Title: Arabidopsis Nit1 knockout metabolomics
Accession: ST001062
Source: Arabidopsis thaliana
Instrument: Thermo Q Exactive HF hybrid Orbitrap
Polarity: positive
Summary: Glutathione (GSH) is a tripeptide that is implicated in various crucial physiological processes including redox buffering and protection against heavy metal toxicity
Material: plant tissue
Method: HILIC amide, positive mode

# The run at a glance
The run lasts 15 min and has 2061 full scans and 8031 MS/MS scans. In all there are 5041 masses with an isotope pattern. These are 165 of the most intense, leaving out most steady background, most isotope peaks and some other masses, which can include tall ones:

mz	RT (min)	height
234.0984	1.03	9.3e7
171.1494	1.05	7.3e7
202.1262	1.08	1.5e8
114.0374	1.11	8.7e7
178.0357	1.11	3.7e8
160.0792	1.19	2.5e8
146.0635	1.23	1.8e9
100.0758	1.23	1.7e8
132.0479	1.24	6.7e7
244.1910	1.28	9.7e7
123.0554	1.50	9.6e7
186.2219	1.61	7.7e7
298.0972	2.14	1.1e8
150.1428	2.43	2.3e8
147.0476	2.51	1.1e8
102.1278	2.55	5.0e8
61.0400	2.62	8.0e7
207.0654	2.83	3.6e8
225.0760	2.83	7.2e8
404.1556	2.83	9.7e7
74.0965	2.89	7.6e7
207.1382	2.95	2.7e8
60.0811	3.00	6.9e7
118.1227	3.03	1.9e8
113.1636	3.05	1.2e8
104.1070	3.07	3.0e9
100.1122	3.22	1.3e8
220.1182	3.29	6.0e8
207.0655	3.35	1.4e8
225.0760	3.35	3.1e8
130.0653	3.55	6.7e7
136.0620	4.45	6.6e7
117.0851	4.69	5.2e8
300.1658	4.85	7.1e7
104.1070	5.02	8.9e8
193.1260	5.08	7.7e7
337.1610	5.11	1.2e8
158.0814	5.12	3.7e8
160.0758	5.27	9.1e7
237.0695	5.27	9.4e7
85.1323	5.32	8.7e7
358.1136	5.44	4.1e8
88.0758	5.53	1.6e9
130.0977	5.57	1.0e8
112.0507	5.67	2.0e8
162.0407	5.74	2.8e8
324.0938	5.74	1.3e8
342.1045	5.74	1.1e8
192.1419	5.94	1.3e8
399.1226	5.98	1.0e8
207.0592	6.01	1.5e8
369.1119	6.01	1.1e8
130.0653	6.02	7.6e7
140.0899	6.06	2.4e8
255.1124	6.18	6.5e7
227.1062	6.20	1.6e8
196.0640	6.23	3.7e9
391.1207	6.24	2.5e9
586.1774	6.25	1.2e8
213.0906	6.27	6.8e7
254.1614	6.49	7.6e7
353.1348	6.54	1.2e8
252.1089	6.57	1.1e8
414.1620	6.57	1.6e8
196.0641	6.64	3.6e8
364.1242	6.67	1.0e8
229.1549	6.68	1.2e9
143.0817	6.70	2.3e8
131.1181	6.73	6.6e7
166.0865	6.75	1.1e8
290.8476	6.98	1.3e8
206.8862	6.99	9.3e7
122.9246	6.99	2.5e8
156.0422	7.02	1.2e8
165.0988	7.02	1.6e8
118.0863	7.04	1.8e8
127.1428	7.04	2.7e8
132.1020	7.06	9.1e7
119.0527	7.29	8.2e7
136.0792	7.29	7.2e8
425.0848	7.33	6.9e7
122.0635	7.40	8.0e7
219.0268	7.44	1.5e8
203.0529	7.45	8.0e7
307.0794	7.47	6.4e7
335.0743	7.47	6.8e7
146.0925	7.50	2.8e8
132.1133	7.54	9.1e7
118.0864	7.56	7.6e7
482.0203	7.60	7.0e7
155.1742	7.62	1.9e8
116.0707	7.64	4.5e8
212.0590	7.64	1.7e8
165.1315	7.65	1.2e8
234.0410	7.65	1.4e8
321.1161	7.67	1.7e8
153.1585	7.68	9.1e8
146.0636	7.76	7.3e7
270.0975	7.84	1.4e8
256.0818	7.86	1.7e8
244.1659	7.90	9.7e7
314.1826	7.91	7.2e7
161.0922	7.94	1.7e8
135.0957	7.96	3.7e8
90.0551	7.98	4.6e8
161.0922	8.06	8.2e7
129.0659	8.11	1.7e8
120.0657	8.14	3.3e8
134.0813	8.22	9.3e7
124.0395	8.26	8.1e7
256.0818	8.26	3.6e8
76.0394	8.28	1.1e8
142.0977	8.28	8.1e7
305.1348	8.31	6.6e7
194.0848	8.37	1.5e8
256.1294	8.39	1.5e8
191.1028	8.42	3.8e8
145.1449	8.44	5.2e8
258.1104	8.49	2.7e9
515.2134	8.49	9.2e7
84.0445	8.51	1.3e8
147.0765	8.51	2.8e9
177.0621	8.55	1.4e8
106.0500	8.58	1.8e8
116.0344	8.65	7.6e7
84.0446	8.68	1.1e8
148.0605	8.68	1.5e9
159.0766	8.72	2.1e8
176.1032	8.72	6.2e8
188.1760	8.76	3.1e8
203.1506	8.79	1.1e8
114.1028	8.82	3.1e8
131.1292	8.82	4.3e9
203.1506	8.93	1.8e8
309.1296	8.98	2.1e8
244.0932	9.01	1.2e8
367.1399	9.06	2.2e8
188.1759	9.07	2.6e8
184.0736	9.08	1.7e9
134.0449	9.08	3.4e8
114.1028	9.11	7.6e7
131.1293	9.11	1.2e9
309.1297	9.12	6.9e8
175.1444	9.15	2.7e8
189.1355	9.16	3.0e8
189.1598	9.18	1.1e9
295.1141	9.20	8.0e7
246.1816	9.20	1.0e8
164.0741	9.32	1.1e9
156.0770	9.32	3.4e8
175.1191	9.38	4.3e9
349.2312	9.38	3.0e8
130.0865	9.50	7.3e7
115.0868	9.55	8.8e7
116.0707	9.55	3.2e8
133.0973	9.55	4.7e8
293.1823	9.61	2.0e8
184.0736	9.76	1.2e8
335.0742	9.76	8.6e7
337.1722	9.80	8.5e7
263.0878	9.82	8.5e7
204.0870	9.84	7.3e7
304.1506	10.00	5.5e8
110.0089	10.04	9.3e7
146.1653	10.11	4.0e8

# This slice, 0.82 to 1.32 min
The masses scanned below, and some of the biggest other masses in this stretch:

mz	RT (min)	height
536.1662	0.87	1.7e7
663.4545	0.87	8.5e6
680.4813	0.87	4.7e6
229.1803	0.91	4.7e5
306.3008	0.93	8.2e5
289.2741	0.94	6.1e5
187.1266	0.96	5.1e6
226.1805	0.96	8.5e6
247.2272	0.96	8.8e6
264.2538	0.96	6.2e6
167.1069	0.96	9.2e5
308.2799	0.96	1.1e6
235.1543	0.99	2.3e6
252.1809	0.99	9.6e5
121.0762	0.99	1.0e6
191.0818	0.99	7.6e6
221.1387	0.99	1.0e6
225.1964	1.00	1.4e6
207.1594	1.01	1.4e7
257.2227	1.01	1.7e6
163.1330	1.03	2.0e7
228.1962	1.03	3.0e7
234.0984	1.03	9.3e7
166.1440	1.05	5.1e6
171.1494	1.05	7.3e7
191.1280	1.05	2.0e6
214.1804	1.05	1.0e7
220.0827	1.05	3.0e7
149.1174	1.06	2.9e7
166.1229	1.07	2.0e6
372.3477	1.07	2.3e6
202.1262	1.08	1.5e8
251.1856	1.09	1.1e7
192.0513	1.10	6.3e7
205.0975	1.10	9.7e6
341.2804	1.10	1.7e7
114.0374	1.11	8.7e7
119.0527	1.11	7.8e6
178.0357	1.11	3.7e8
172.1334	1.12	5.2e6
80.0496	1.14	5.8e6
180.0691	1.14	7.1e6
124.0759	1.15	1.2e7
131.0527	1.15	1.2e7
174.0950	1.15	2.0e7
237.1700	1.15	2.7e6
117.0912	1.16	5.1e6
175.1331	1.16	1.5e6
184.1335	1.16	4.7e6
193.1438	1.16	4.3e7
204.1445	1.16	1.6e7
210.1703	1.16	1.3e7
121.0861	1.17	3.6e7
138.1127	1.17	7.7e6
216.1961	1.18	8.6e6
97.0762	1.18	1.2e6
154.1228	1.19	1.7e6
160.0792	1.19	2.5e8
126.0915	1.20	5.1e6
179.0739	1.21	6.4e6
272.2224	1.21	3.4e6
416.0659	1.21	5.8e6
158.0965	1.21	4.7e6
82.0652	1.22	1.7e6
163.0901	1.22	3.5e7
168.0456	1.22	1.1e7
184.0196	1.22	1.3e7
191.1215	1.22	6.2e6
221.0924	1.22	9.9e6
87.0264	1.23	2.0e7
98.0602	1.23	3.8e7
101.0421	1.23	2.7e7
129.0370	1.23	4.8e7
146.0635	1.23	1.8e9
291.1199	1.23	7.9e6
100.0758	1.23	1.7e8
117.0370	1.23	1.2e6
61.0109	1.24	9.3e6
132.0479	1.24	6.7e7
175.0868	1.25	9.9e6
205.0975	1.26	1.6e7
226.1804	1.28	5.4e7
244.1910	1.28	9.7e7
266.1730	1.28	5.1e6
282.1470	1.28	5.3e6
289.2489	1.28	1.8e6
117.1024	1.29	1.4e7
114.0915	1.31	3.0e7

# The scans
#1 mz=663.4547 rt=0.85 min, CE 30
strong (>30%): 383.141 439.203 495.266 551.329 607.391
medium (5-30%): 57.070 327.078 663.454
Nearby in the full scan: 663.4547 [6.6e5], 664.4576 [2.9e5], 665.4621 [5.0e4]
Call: Composition C42H64O4P+; not identified further. (p = 0.99).
Fragment ions:
- 663.454: precursor
- 607.391: C38H56O4P+ (C4H8 lost)
- 551.329: C34H48O4P+ (C8H16 lost)
- 495.266: C30H40O4P+ (C12H24 lost)
- 439.203: C26H32O4P+
- 383.141: C22H24O4P+
- 327.078: C18H16O4P+
- 57.070: C4H9+

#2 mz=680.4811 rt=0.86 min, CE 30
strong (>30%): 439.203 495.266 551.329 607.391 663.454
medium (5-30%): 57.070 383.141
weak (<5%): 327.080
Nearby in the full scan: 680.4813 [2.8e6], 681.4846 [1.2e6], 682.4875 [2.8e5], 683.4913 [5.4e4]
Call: Likely Tris(2,4-di-tert-butylphenyl)phosphate, CC(C)(C)c1ccc(OP(=O)(Oc2ccc(C(C)(C)C)cc2C(C)(C)C)Oc2ccc(C(C)(C)C)cc2C(C)(C)C)c(C(C)(C)C)c1 (C42H63O4P, [M+NH4]+). (p = 0.71).
Candidates for C42H63O4P [M+NH4]+, with the chance of each:
- 71% Tris(2,4-di-tert-butylphenyl)phosphate, CC(C)(C)c1ccc(OP(=O)(Oc2ccc(C(C)(C)C)cc2C(C)(C)C)Oc2ccc(C(C)(C)C)cc2C(C)(C)C)c(C(C)(C)C)c1
- 4% tris(3,5-ditert-butylphenyl) phosphate, CC(C)(C)c1cc(OP(=O)(Oc2cc(C(C)(C)C)cc(C(C)(C)C)c2)Oc2cc(C(C)(C)C)cc(C(C)(C)C)c2)cc(C(C)(C)C)c1
- 25% not listed
Fragment ions:
- 663.454: C42H64O4P+ (NH3 lost)
- 607.391: C38H56O4P+ (C4H11N lost)
- 551.329: C34H48O4P+ (C8H19N lost)
- 495.266: C30H40O4P+ (C12H27N lost)
- 439.203: C26H32O4P+
- 383.141: C22H24O4P+
- 57.070: C4H9+

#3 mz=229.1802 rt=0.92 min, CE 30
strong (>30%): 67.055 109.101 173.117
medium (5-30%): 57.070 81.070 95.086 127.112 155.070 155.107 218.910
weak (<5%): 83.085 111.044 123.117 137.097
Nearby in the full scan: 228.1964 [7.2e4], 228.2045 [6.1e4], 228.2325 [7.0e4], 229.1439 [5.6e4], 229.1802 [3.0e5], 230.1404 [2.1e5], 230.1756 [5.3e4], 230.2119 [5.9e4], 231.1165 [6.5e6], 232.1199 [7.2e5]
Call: Ion C13H25O3+, likely [M+H]+ of C13H24O3; structure open. (p = 0.94).
Fragment ions:
- 173.117: C9H17O3+ (C4H8 lost)
- 155.107: C9H15O2+ (C4H10O lost)
- 127.112: C8H15O+ (C5H10O2 lost)
- 109.101: C8H13+ (C5H12O3 lost)
- 95.086: C7H11+ (C6H14O3 lost)
- 83.085: C6H11+ (C7H14O3 lost)
- 81.070: C6H9+ (C7H16O3 lost)
- 67.055: C5H7+ (C8H18O3 lost)
- 57.070: C4H9+ (C9H16O3 lost)

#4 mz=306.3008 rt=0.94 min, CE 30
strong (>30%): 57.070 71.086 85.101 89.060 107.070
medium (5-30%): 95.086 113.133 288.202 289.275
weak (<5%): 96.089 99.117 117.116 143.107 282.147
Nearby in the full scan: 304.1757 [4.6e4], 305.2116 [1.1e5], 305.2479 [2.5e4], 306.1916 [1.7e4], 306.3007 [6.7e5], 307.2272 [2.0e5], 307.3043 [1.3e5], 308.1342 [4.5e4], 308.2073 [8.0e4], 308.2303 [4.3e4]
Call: Ion C17H40NO3+, likely [M+NH4]+ of C17H36O3; structure open. (p = 0.97). Class: Organooxygen compounds.
Candidates for C17H36O3 [M+NH4]+, with the chance of each:
- 16% 2-(2-tridecoxyethoxy)ethanol, CCCCCCCCCCCCCOCCOCCO
- 84% not listed
Fragment ions:
- 289.275: C17H37O3+ (NH3 lost)
- 143.107: C8H15O2+
- 113.133: C8H17+
- 107.070: C4H11O3+ (C13H29N lost)
- 99.117: C7H15+
- 95.086: C7H11+
- 85.101: C6H13+
- 71.086: C5H11+
- 57.070: C4H9+

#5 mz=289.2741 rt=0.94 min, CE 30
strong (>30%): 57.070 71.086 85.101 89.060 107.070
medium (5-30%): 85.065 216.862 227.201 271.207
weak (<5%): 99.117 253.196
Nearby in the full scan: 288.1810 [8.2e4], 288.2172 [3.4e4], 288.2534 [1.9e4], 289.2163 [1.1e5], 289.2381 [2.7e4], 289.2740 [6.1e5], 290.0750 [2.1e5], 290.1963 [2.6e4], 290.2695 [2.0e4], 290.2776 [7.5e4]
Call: Elutes with scan 4, and together they fit one molecule, C17H36O3, as [M+NH4]+ there and [M+H]+ here. So this ion is probably C17H37O3+.
Candidates for C17H36O3 [M+H]+, with the chance of each:
- 19% 2-(2-tridecoxyethoxy)ethanol, CCCCCCCCCCCCCOCCOCCO
- 3% 2-[2-(11-methyldodecoxy)ethoxy]ethanol, CC(C)CCCCCCCCCCOCCOCCO
- 78% not listed
Fragment ions:
- 227.201: C14H27O2+
- 107.070: C4H11O3+ (C13H26 lost)
- 99.117: C7H15+ (C10H22O3 lost)
- 85.101: C6H13+
- 85.065: C5H9O+
- 71.086: C5H11+
- 57.070: C4H9+

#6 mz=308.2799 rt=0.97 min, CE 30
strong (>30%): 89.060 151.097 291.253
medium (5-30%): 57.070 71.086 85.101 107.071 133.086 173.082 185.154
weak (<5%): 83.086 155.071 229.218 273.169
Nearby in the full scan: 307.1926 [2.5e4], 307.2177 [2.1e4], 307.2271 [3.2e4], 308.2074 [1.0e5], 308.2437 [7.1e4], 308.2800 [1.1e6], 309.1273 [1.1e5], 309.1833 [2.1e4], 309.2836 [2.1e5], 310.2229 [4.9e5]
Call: Ion C16H38NO4+, likely [M+NH4]+ of C16H34O4; structure open. (p = 0.96).
Candidates for C16H34O4 [M+NH4]+, with the chance of each:
- 49% 2-[2-(2-decoxyethoxy)ethoxy]ethanol, CCCCCCCCCCOCCOCCOCCO
- 14% 2-[2-[2-(8-methylnonoxy)ethoxy]ethoxy]ethanol, CC(C)CCCCCCCOCCOCCOCCO
- 6% 2-[2-[2-(3-methylnonoxy)ethoxy]ethoxy]ethanol, CCCCCCC(C)CCOCCOCCOCCO
- 4% 2-[2-[2-(7-methylnonoxy)ethoxy]ethoxy]ethanol, CCC(C)CCCCCCOCCOCCOCCO
- 27% not listed
Fragment ions:
- 291.253: C16H35O4+ (NH3 lost)
- 151.097: C6H15O4+ (C10H23N lost)
- 107.071: C4H11O3+
- 85.101: C6H13+
- 71.086: C5H11+
- 57.070: C4H9+

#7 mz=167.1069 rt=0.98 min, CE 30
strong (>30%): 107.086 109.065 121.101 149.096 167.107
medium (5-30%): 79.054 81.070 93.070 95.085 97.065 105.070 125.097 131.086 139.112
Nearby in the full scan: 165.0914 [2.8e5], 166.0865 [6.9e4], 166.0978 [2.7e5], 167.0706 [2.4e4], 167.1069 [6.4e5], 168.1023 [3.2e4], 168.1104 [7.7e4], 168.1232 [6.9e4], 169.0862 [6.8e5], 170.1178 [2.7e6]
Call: Composition C10H15O2+; not identified further. May be an in-source fragment. (p = 1.00).
Fragment ions:
- 167.107: precursor
- 149.096: C10H13O+ (H2O lost)
- 139.112: C9H15O+ (CO lost)
- 131.086: C10H11+ (2 H2O lost)
- 125.097: C8H13O+ (C2H2O lost)
- 121.101: C9H13+ (CH2O2 lost)
- 109.065: C7H9O+ (C3H6O lost)
- 107.086: C8H11+ (C2H4O2 lost)
- 105.070: C8H9+ (C2H6O2 lost)
- 97.065: C6H9O+ (C4H6O lost)
- 95.085: C7H11+ (C3H4O2 lost)
- 93.070: C7H9+ (C3H6O2 lost)
- 81.070: C6H9+ (C4H6O2 lost)
- 79.054: C6H7+ (C4H8O2 lost)

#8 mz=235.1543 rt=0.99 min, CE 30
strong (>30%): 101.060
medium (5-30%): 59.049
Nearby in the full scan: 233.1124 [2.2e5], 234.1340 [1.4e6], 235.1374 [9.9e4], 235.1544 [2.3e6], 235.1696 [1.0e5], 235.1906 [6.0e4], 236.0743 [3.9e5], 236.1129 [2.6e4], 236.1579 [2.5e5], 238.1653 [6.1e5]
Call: Composition C11H23O5+; not identified further. (p = 0.98).
Fragment ions:
- 101.060: C5H9O2+ (C6H14O3 lost)
- 59.049: C3H7O+ (C8H16O4 lost)

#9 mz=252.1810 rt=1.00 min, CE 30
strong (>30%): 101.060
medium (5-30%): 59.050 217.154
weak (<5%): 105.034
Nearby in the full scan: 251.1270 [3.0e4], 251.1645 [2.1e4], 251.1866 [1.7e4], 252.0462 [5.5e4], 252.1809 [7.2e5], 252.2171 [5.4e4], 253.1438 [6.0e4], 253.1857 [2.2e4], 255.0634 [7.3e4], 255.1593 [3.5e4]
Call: Composition C11H26NO5+; not identified further. (p = 1.00).
Fragment ions:
- 105.034: C7H5O+
- 101.060: C5H9O2+
- 59.050: C3H7O+ (C8H19NO4 lost)

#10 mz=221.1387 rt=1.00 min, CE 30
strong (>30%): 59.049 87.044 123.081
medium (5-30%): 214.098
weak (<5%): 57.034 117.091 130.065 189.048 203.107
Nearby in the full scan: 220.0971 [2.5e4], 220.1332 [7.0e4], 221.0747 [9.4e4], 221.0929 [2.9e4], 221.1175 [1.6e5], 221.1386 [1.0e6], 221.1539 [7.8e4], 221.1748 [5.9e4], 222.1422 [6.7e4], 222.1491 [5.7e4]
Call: Ion C10H21O5+, likely [M+H]+ of C10H20O5; structure open. (p = 0.84).
Fragment ions:
- 123.081: C8H11O+
- 87.044: C4H7O2+ (C6H14O3 lost)
- 59.049: C3H7O+ (C7H14O4 lost)
- 57.034: C3H5O+ (C7H16O4 lost)

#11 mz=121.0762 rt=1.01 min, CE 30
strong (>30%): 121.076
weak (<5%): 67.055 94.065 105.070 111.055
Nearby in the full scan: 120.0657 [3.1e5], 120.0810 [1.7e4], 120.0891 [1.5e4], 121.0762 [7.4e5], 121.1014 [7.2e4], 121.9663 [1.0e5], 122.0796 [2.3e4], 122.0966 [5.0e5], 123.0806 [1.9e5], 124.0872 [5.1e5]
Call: Ion C7H9N2+, likely [M+H]+ of C7H8N2; structure open. (p = 0.79).
Candidates for C7H8N2 [M+H]+, with the chance of each:
- 11% 2-methyl-5-vinylpyrazine, C=Cc1cnc(C)cn1
- 89% not listed
Fragment ions:
- 121.076: precursor
- 94.065: C6H8N+ (HCN lost)
- 67.055: C5H7+ (C2H2N2 lost)

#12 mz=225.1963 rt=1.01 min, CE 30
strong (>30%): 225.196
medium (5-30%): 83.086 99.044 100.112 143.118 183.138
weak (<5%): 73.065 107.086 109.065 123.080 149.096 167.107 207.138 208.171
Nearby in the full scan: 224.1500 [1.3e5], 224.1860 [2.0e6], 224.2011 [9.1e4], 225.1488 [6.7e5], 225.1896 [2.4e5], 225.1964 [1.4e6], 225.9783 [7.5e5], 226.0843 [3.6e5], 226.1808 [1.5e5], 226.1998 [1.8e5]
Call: [M+H]+ of C13H24N2O; best candidate, uncertain: Dicyclohexylurea, O=C(NC1CCCCC1)NC1CCCCC1. (p = 0.67).
Candidates for C13H24N2O [M+H]+, with the chance of each:
- 67% Dicyclohexylurea, O=C(NC1CCCCC1)NC1CCCCC1
- 33% not listed
Fragment ions:
- 225.196: precursor
- 208.171: C13H22NO+ (NH3 lost)
- 143.118: C7H15N2O+ (C6H10 lost)
- 123.080: C8H11O+ (C5H14N2 lost)
- 109.065: C7H9O+ (C6H16N2 lost)
- 107.086: C8H11+ (C5H14N2O lost)
- 100.112: C6H14N+ (C7H11NO lost)
- 83.086: C6H11+ (C7H14N2O lost)
- 73.065: C4H9O+ (C9H16N2 lost)

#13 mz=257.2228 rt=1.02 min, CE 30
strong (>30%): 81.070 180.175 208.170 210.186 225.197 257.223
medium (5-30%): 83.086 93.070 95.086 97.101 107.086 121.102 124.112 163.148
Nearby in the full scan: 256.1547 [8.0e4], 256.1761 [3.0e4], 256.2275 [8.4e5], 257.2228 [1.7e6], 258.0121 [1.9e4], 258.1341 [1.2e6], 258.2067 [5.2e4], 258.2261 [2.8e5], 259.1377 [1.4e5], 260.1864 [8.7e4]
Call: Composition C14H29N2O2+; not identified further. Another ion of the same compound would help confirm this. (p = 0.98).
Fragment ions:
- 257.223: precursor
- 225.197: C13H25N2O+ (CH4O lost)
- 210.186: C13H24NO+ (CH5NO lost)
- 208.170: C13H22NO+
- 180.175: C12H22N+ (C2H7NO2 lost)
- 163.148: C12H19+
- 124.112: C8H14N+ (C6H15NO2 lost)
- 121.102: C9H13+
- 107.086: C8H11+
- 97.101: C7H13+ (C7H16N2O2 lost)
- 95.086: C7H11+ (C7H18N2O2 lost)
- 93.070: C7H9+
- 83.086: C6H11+ (C8H18N2O2 lost)
- 81.070: C6H9+ (C8H20N2O2 lost)

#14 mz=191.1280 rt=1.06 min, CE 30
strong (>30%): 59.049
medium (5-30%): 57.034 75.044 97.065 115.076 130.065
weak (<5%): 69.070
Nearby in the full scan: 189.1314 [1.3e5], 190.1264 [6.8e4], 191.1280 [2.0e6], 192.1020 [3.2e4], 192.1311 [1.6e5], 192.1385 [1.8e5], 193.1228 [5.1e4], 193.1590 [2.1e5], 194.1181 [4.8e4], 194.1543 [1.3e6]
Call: Ion C9H19O4+, likely [M+H]+ of C9H18O4; structure open. (p = 0.82).
Fragment ions:
- 115.076: C6H11O2+ (C3H8O2 lost)
- 97.065: C6H9O+
- 75.044: C3H7O2+ (C6H12O2 lost)
- 69.070: C5H9+ (C4H10O4 lost)
- 59.049: C3H7O+ (C6H12O3 lost)
- 57.034: C3H5O+ (C6H14O3 lost)

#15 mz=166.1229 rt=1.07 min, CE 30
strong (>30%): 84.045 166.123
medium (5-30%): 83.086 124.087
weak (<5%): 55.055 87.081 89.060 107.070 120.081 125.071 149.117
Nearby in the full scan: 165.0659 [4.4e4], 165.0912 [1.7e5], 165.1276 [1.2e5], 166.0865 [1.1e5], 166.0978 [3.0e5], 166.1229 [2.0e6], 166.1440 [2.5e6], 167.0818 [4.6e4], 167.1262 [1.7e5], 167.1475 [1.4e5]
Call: Composition C10H16NO+; not identified further. (p = 0.94).
Fragment ions:
- 166.123: precursor
- 120.081: C8H10N+ (C2H6O lost)
- 87.081: C5H11O+ (C5H5N lost)
- 84.045: C4H6NO+ (C6H10 lost)
- 83.086: C6H11+ (C4H5NO lost)

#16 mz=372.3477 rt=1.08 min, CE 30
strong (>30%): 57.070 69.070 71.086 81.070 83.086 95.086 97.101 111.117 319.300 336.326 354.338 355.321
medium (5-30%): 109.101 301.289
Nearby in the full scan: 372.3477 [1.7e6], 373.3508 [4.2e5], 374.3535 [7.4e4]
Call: Composition C22H46NO3+; not identified further. (p = 0.99).
Fragment ions:
- 355.321: C22H43O3+ (NH3 lost)
- 354.338: C22H44NO2+ (H2O lost)
- 336.326: C22H42NO+ (2 H2O lost)
- 319.300: C22H39O+ (2 H2O + NH3 lost)
- 301.289: C22H37+
- 111.117: C8H15+
- 109.101: C8H13+
- 97.101: C7H13+
- 95.086: C7H11+
- 83.086: C6H11+
- 81.070: C6H9+
- 71.086: C5H11+
- 69.070: C5H9+
- 57.070: C4H9+

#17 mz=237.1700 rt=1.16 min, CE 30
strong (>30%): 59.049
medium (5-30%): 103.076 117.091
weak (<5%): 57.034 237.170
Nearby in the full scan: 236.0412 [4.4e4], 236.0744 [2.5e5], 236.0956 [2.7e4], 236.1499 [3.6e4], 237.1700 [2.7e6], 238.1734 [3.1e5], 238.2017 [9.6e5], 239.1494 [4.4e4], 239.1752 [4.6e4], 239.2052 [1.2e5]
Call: Ion C11H25O5+, likely [M+H]+ of C11H24O5; structure open. (p = 0.99).
Fragment ions:
- 237.170: precursor
- 117.091: C6H13O2+ (C5H12O3 lost)
- 103.076: C5H11O2+ (C6H14O3 lost)
- 59.049: C3H7O+ (C8H18O4 lost)

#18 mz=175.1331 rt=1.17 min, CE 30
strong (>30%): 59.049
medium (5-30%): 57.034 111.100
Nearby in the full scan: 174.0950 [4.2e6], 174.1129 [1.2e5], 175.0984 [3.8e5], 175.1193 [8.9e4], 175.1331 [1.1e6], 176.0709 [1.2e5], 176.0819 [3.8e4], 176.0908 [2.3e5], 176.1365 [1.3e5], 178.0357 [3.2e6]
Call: Ion C9H19O3+, likely [M+H]+ of C9H18O3; structure open. (p = 0.93).
Fragment ions:
- 59.049: C3H7O+ (C6H12O2 lost)
- 57.034: C3H5O+ (C6H14O2 lost)

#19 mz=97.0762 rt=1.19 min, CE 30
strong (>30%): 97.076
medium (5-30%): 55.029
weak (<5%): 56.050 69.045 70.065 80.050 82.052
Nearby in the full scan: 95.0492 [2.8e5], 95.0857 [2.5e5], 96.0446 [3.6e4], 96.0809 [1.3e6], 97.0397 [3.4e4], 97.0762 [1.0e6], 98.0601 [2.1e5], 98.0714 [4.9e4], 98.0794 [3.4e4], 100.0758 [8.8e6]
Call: Ion C5H9N2+, likely [M+H]+ of C5H8N2; structure open. (p = 0.95).
Candidates for C5H8N2 [M+H]+, with the chance of each:
- 39% Pyrrolidine-1-carbonitrile, N#CN1CCCC1
- 12% 3-methylazetidine-1-carbonitrile, CC1CN(C#N)C1
- 49% not listed
Fragment ions:
- 97.076: precursor
- 80.050: C5H6N+ (NH3 lost)
- 69.045: C3H5N2+ (C2H4 lost)
- 56.050: C3H6N+ (C2H3N lost)
- 55.029: C2H3N2+ (C3H6 lost)

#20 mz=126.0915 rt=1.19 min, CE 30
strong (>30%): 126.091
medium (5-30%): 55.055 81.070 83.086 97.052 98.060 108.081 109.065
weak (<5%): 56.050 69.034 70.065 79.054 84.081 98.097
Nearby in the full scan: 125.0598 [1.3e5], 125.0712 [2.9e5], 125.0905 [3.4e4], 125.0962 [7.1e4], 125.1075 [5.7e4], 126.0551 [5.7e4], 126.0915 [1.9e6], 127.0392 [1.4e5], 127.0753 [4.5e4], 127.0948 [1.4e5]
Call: Composition C7H12NO+; not identified further. (p = 1.00).
Fragment ions:
- 126.091: precursor
- 109.065: C7H9O+ (NH3 lost)
- 108.081: C7H10N+ (H2O lost)
- 98.097: C6H12N+ (CO lost)
- 98.060: C5H8NO+ (C2H4 lost)
- 84.081: C5H10N+ (C2H2O lost)
- 83.086: C6H11+ (HNCO lost)
- 81.070: C6H9+ (CH3NO lost)
- 79.054: C6H7+ (CH5NO lost)
- 70.065: C4H8N+ (C3H4O lost)
- 69.034: C4H5O+ (C3H7N lost)
- 56.050: C3H6N+ (C4H6O lost)
- 55.055: C4H7+ (C3H5NO lost)

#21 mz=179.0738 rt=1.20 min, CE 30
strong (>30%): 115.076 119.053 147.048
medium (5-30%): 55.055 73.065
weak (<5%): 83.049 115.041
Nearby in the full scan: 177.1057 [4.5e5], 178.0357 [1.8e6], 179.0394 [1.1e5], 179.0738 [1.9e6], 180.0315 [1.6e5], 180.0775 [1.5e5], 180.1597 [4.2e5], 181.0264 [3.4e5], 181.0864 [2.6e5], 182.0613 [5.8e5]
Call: Ion C7H15O3S+, likely [M+H]+ of C7H14O3S; structure open. (p = 0.99).
Candidates for C7H14O3S [M+H]+, with the chance of each:
- 43% methyl 5-methylsulfinylpentanoate, COC(=O)CCCCS(C)=O
- 57% not listed
Fragment ions:
- 147.048: C6H11O2S+ (CH4O lost)
- 119.053: C5H11OS+ (C2H4O2 lost)
- 115.076: C6H11O2+ (CH4OS lost)
- 73.065: C4H9O+ (C3H6O2S lost)
- 55.055: C4H7+ (C3H8O3S lost)

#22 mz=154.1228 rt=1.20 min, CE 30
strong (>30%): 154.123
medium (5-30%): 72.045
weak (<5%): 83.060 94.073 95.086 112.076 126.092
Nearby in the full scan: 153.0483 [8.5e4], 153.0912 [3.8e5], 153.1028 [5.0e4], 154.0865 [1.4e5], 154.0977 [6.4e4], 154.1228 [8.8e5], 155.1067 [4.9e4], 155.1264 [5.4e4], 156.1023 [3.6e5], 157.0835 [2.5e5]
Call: Composition C9H16NO+; not identified further. (p = 0.99).
Fragment ions:
- 154.123: precursor
- 126.092: C7H12NO+ (C2H4 lost)
- 112.076: C6H10NO+ (C3H6 lost)
- 95.086: C7H11+ (C2H5NO lost)
- 72.045: C3H6NO+ (C6H10 lost)

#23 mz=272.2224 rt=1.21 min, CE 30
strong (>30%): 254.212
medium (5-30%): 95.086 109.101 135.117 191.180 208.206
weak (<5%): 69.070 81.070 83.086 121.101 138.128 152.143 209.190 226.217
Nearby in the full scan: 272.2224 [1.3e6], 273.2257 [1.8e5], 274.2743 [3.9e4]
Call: Ion C15H30NO3+, likely [M+H]+ of C15H29NO3; structure open. (p = 0.98).
Candidates for C15H29NO3 [M+H]+, with the chance of each:
- 16% 15-amino-15-oxopentadecanoic acid, NC(=O)CCCCCCCCCCCCCC(=O)O (in silico)
- 84% not listed
Fragment ions:
- 254.212: C15H28NO2+ (H2O lost)
- 226.217: C14H28NO+ (CH2O2 lost)
- 209.190: C14H25O+ (CH5NO2 lost)
- 208.206: C14H26N+ (CH2O2 + H2O lost)
- 191.180: C14H23+
- 152.143: C10H18N+ (C5H12O3 lost)
- 135.117: C10H15+
- 109.101: C8H13+ (C7H17NO3 lost)
- 95.086: C7H11+ (C8H19NO3 lost)
- 81.070: C6H9+ (C9H21NO3 lost)
- 69.070: C5H9+

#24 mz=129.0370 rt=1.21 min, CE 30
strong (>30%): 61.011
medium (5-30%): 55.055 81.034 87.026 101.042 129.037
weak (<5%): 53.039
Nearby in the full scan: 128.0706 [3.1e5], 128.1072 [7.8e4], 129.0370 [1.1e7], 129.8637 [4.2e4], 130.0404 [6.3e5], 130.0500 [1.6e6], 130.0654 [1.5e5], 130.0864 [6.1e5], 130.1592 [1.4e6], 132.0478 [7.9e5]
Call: Composition C6H9OS+; not identified further. (p = 0.99).
Fragment ions:
- 129.037: precursor
- 101.042: C5H9S+ (CO lost)
- 87.026: C4H7S+ (C2H2O lost)
- 81.034: C5H5O+ (CH4S lost)
- 61.011: C2H5S+ (C4H4O lost)
- 55.055: C4H7+ (C2H2OS lost)
- 53.039: C4H5+ (C2H4OS lost)

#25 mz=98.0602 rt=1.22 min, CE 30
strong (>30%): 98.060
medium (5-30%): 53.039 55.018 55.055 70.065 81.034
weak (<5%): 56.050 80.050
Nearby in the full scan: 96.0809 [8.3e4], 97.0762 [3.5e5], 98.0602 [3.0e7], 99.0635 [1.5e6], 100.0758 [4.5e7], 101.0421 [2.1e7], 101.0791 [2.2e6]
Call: Composition C5H8NO+; not identified further. May be an in-source fragment. (p = 1.00).
Fragment ions:
- 98.060: precursor
- 81.034: C5H5O+ (NH3 lost)
- 80.050: C5H6N+ (H2O lost)
- 70.065: C4H8N+ (CO lost)
- 55.055: C4H7+ (HNCO lost)
- 55.018: C3H3O+ (C2H5N lost)
- 53.039: C4H5+ (CH3NO lost)

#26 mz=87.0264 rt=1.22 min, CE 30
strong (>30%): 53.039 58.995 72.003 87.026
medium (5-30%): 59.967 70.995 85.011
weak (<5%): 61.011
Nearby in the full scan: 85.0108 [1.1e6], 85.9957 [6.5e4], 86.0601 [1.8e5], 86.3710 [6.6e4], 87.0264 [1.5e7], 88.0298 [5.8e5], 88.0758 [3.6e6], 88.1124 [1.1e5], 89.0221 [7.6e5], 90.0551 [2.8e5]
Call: Composition C4H7S+; not identified further. May be an in-source fragment. (p = 0.99).
Fragment ions:
- 87.026: precursor
- 70.995: C3H3S+ (CH4 lost)
- 58.995: C2H3S+ (C2H4 lost)
- 53.039: C4H5+ (H2S lost)

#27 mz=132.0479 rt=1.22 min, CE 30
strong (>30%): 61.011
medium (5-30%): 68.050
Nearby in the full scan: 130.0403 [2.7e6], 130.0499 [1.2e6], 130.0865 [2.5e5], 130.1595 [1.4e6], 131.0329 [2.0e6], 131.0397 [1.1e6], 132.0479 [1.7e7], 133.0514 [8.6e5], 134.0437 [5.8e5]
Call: Composition C5H10NOS+; not identified further. May be an in-source fragment. (p = 1.00).
Fragment ions:
- 68.050: C4H6N+ (CH4OS lost)
- 61.011: C2H5S+ (C3H5NO lost)

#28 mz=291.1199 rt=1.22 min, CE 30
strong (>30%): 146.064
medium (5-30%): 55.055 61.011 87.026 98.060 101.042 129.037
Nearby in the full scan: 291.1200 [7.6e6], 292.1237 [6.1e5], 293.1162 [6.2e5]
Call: Composition C12H23N2O2S2+; not identified further. (p = 0.97).
Fragment ions:
- 146.064: C6H12NOS+ (C6H11NOS lost)
- 129.037: C6H9OS+ (C6H14N2OS lost)
- 101.042: C5H9S+ (C7H14N2O2S lost)
- 98.060: C5H8NO+ (C7H15NOS2 lost)
- 87.026: C4H7S+
- 61.011: C2H5S+
- 55.055: C4H7+

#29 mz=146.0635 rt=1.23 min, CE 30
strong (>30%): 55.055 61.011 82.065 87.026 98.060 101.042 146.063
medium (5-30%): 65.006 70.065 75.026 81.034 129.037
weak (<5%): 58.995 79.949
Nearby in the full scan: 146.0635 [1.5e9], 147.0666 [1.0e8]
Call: Composition C6H12NOS+; not identified further. (p = 1.00).
Fragment ions:
- 146.063: precursor
- 129.037: C6H9OS+ (NH3 lost)
- 101.042: C5H9S+ (CH3NO lost)
- 98.060: C5H8NO+ (CH4S lost)
- 87.026: C4H7S+ (C2H5NO lost)
- 82.065: C5H8N+ (CH4OS lost)
- 81.034: C5H5O+
- 75.026: C3H7S+ (C3H5NO lost)
- 70.065: C4H8N+ (C2H4OS lost)
- 65.006: CH5OS+ (C5H7N lost)
- 61.011: C2H5S+ (C4H7NO lost)
- 58.995: C2H3S+ (C4H9NO lost)
- 55.055: C4H7+ (C2H5NOS lost)

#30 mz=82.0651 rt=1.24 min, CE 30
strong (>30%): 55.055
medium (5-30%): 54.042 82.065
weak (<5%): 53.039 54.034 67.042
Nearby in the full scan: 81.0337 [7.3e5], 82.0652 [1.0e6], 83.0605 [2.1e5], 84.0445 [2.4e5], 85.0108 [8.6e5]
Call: Appears at about the same time as scan 29, which has this ion among its fragments, so it may be a piece broken off in the ion source. From this scan alone: Composition C5H8N+; not identified further. (p = 1.00). Class: Organonitrogen compounds. May be an in-source fragment.
Fragment ions:
- 82.065: precursor
- 55.055: C4H7+ (HCN lost)
- 54.034: C3H4N+ (C2H4 lost)
- 53.039: C4H5+ (CH3N lost)

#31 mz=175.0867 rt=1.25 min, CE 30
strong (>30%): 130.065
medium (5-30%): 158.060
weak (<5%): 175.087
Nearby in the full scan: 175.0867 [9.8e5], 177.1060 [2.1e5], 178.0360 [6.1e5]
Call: Ion C10H11N2O+, likely [M+H]+ of C10H10N2O; structure open. (p = 0.99).
Fragment ions:
- 175.087: precursor
- 158.060: C10H8NO+ (NH3 lost)
- 130.065: C9H8N+ (CH3NO lost)

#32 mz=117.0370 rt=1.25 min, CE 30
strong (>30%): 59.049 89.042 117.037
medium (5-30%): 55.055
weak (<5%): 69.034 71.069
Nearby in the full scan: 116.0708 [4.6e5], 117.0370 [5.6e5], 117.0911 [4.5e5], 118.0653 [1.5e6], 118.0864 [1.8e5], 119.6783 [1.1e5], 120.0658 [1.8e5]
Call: Composition C5H9OS+; not identified further. (p = 0.99).
Candidates for C5H8OS [M+H]+, with the chance of each:
- 11% CSC=C(C)C=O (in silico)
- 6% 2-methylsulfanylbut-2-enal, CC=C(C=O)SC
- 4% S-methyl 2-methylprop-2-enethioate, C=C(C)C(=O)SC
- 3% C=C(SC)C(C)=O (in silico)
- 76% not listed
Fragment ions:
- 117.037: precursor
- 89.042: C4H9S+ (CO lost)
- 59.049: C3H7O+ (C2H2S lost)
- 55.055: C4H7+ (CH2OS lost)

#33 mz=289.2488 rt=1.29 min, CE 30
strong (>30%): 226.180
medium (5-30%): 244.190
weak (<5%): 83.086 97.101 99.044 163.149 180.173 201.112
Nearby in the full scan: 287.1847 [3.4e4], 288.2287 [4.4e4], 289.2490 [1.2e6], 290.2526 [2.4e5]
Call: Ion formula probably C15H33N2O3+. (p = 0.50).
Fragment ions:
- 244.190: C13H26NO3+ (C2H7N lost)
- 226.180: C13H24NO2+

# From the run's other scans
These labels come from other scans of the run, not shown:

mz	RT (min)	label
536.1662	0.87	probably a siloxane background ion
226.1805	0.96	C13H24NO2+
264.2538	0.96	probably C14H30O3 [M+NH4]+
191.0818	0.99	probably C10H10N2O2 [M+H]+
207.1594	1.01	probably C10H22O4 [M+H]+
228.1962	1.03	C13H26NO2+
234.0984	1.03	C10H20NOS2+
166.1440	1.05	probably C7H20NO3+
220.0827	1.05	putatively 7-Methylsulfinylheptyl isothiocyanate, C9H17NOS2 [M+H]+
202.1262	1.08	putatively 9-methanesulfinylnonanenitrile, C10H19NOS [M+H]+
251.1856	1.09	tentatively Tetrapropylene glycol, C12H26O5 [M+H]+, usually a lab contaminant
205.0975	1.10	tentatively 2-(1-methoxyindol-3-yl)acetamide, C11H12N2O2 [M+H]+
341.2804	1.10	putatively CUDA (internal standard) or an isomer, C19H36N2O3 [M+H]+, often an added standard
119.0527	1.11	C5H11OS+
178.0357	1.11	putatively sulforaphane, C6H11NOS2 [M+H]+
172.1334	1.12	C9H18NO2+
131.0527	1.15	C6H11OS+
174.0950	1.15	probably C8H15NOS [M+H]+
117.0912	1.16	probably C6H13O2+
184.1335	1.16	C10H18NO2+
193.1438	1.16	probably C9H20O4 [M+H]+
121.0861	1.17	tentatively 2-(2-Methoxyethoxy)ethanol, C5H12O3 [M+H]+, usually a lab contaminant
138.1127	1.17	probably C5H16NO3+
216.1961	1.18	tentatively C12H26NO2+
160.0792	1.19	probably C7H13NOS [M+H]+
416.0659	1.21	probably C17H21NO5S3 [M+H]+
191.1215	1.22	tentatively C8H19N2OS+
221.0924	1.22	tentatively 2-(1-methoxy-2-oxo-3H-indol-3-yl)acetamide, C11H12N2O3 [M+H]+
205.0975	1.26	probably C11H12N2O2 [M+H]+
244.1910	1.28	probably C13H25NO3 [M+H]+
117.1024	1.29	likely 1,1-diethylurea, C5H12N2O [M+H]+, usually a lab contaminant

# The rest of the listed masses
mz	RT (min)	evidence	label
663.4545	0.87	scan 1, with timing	probably [M+H]+ of the molecule that gives 680.4813 (likely Tris(2,4-di-tert-butylphenyl)phosphate), usually a lab contaminant
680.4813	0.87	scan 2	likely Tris(2,4-di-tert-butylphenyl)phosphate, C42H63O4P [M+NH4]+, usually a lab contaminant
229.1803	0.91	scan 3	probably C13H24O3 [M+H]+
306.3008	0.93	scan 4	probably C17H36O3 [M+NH4]+
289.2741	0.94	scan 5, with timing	probably [M+H]+ of the molecule that gives 306.3008 (C17H36O3)
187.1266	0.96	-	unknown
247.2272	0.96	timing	probably [M+H]+ of the molecule that gives 264.2538 (C14H30O3)
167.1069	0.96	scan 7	C10H15O2+
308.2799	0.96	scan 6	probably C16H34O4 [M+NH4]+
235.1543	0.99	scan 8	C11H23O5+
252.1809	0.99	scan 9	C11H26NO5+
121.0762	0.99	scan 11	probably C7H8N2 [M+H]+
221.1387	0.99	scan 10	probably C10H20O5 [M+H]+
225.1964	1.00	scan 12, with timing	tentatively Dicyclohexylurea, C13H24N2O [M+H]+, usually a lab contaminant, though it may just be an in-source fragment of the molecule that gives 257.2227 (C14H29N2O2+)
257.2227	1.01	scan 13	probably C14H29N2O2+
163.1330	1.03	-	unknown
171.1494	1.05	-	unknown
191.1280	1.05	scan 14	probably C9H18O4 [M+H]+
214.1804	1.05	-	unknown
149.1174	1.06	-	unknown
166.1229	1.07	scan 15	C10H16NO+
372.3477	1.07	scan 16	C22H46NO3+
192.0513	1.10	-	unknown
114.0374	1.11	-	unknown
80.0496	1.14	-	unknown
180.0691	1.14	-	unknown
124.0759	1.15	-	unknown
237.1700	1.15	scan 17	probably C11H24O5 [M+H]+
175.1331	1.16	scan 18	probably C9H18O3 [M+H]+
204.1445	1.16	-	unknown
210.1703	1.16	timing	probably [M+NH4]+ of the molecule that gives 193.1438 (C9H20O4)
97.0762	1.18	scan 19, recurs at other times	probably C5H8N2 [M+H]+ (perhaps background, or a peak's tail)
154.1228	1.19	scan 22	C9H16NO+
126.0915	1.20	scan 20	C7H12NO+
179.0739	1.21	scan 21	probably C7H14O3S [M+H]+
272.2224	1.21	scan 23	probably C15H29NO3 [M+H]+
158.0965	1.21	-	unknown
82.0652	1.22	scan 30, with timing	C5H8N+, probably an in-source fragment of the molecule that gives 146.0635 (C6H11NOS)
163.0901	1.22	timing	probably [M+NH4]+ of the molecule that gives 146.0635 (C6H11NOS)
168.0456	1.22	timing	probably [M+Na]+ of the molecule that gives 146.0635 (C6H11NOS)
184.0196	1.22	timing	probably [M+K]+ of the molecule that gives 146.0635 (C6H11NOS)
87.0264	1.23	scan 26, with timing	C4H7S+, probably an in-source fragment of the molecule that gives 146.0635 (C6H11NOS)
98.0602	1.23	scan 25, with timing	C5H8NO+, probably an in-source fragment of the molecule that gives 146.0635 (C6H11NOS)
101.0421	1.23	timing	probably an in-source fragment of the molecule that gives 146.0635 (C6H11NOS)
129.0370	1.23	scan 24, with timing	probably [M+H-NH3]+ of the molecule that gives 146.0635 (C6H11NOS)
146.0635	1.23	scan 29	C6H12NOS+, which with 168.0456, 163.0901, 184.0196, 291.1199, 129.0370, 61.0109, 82.0652, 87.0264, 98.0602 and 101.0421 fits [M+H]+ of C6H11NOS
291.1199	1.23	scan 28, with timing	probably [2M+H]+ of the molecule that gives 146.0635 (C6H11NOS)
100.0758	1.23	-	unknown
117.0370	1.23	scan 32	C5H9OS+
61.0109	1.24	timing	probably an in-source fragment of the molecule that gives 146.0635 (C6H11NOS)
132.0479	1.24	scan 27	C5H10NOS+
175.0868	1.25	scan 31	probably C10H10N2O [M+H]+
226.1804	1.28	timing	probably [M+H-H2O]+ of the molecule that gives 244.1910 (C13H25NO3)
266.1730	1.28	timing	probably [M+Na]+ of the molecule that gives 244.1910 (C13H25NO3)
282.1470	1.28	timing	probably [M+K]+ of the molecule that gives 244.1910 (C13H25NO3)
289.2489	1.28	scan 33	tentatively C15H33N2O3+
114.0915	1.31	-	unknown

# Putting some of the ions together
- At 0.87 min, 2 masses probably come from one molecule, likely Tris(2,4-di-tert-butylphenyl)phosphate (C42H63O4P), usually a lab contaminant: 680.4813 [M+NH4]+ and 663.4545 [M+H]+.
- At 0.93 min, 2 masses probably come from one molecule, C17H36O3: 306.3008 [M+NH4]+ and 289.2741 [M+H]+.
- At 0.96 min, 2 masses probably come from one molecule, C14H30O3: 264.2538 [M+NH4]+ and 247.2272 [M+H]+.
- At 1.16 min, 2 masses probably come from one molecule, C9H20O4: 193.1438 [M+H]+ and 210.1703 [M+NH4]+.
- At 1.23 min, 11 masses probably come from one molecule, C6H11NOS: 146.0635 [M+H]+, 168.0456 [M+Na]+, 163.0901 [M+NH4]+, 184.0196 [M+K]+, 291.1199 [2M+H]+, 129.0370 [M+H-NH3]+, 61.0109 fragment, 82.0652 fragment, 87.0264 fragment, 98.0602 fragment and 101.0421 fragment.
- At 1.28 min, 4 masses probably come from one molecule, C13H25NO3: 244.1910 [M+H]+, 266.1730 [M+Na]+, 282.1470 [M+K]+ and 226.1804 [M+H-H2O]+.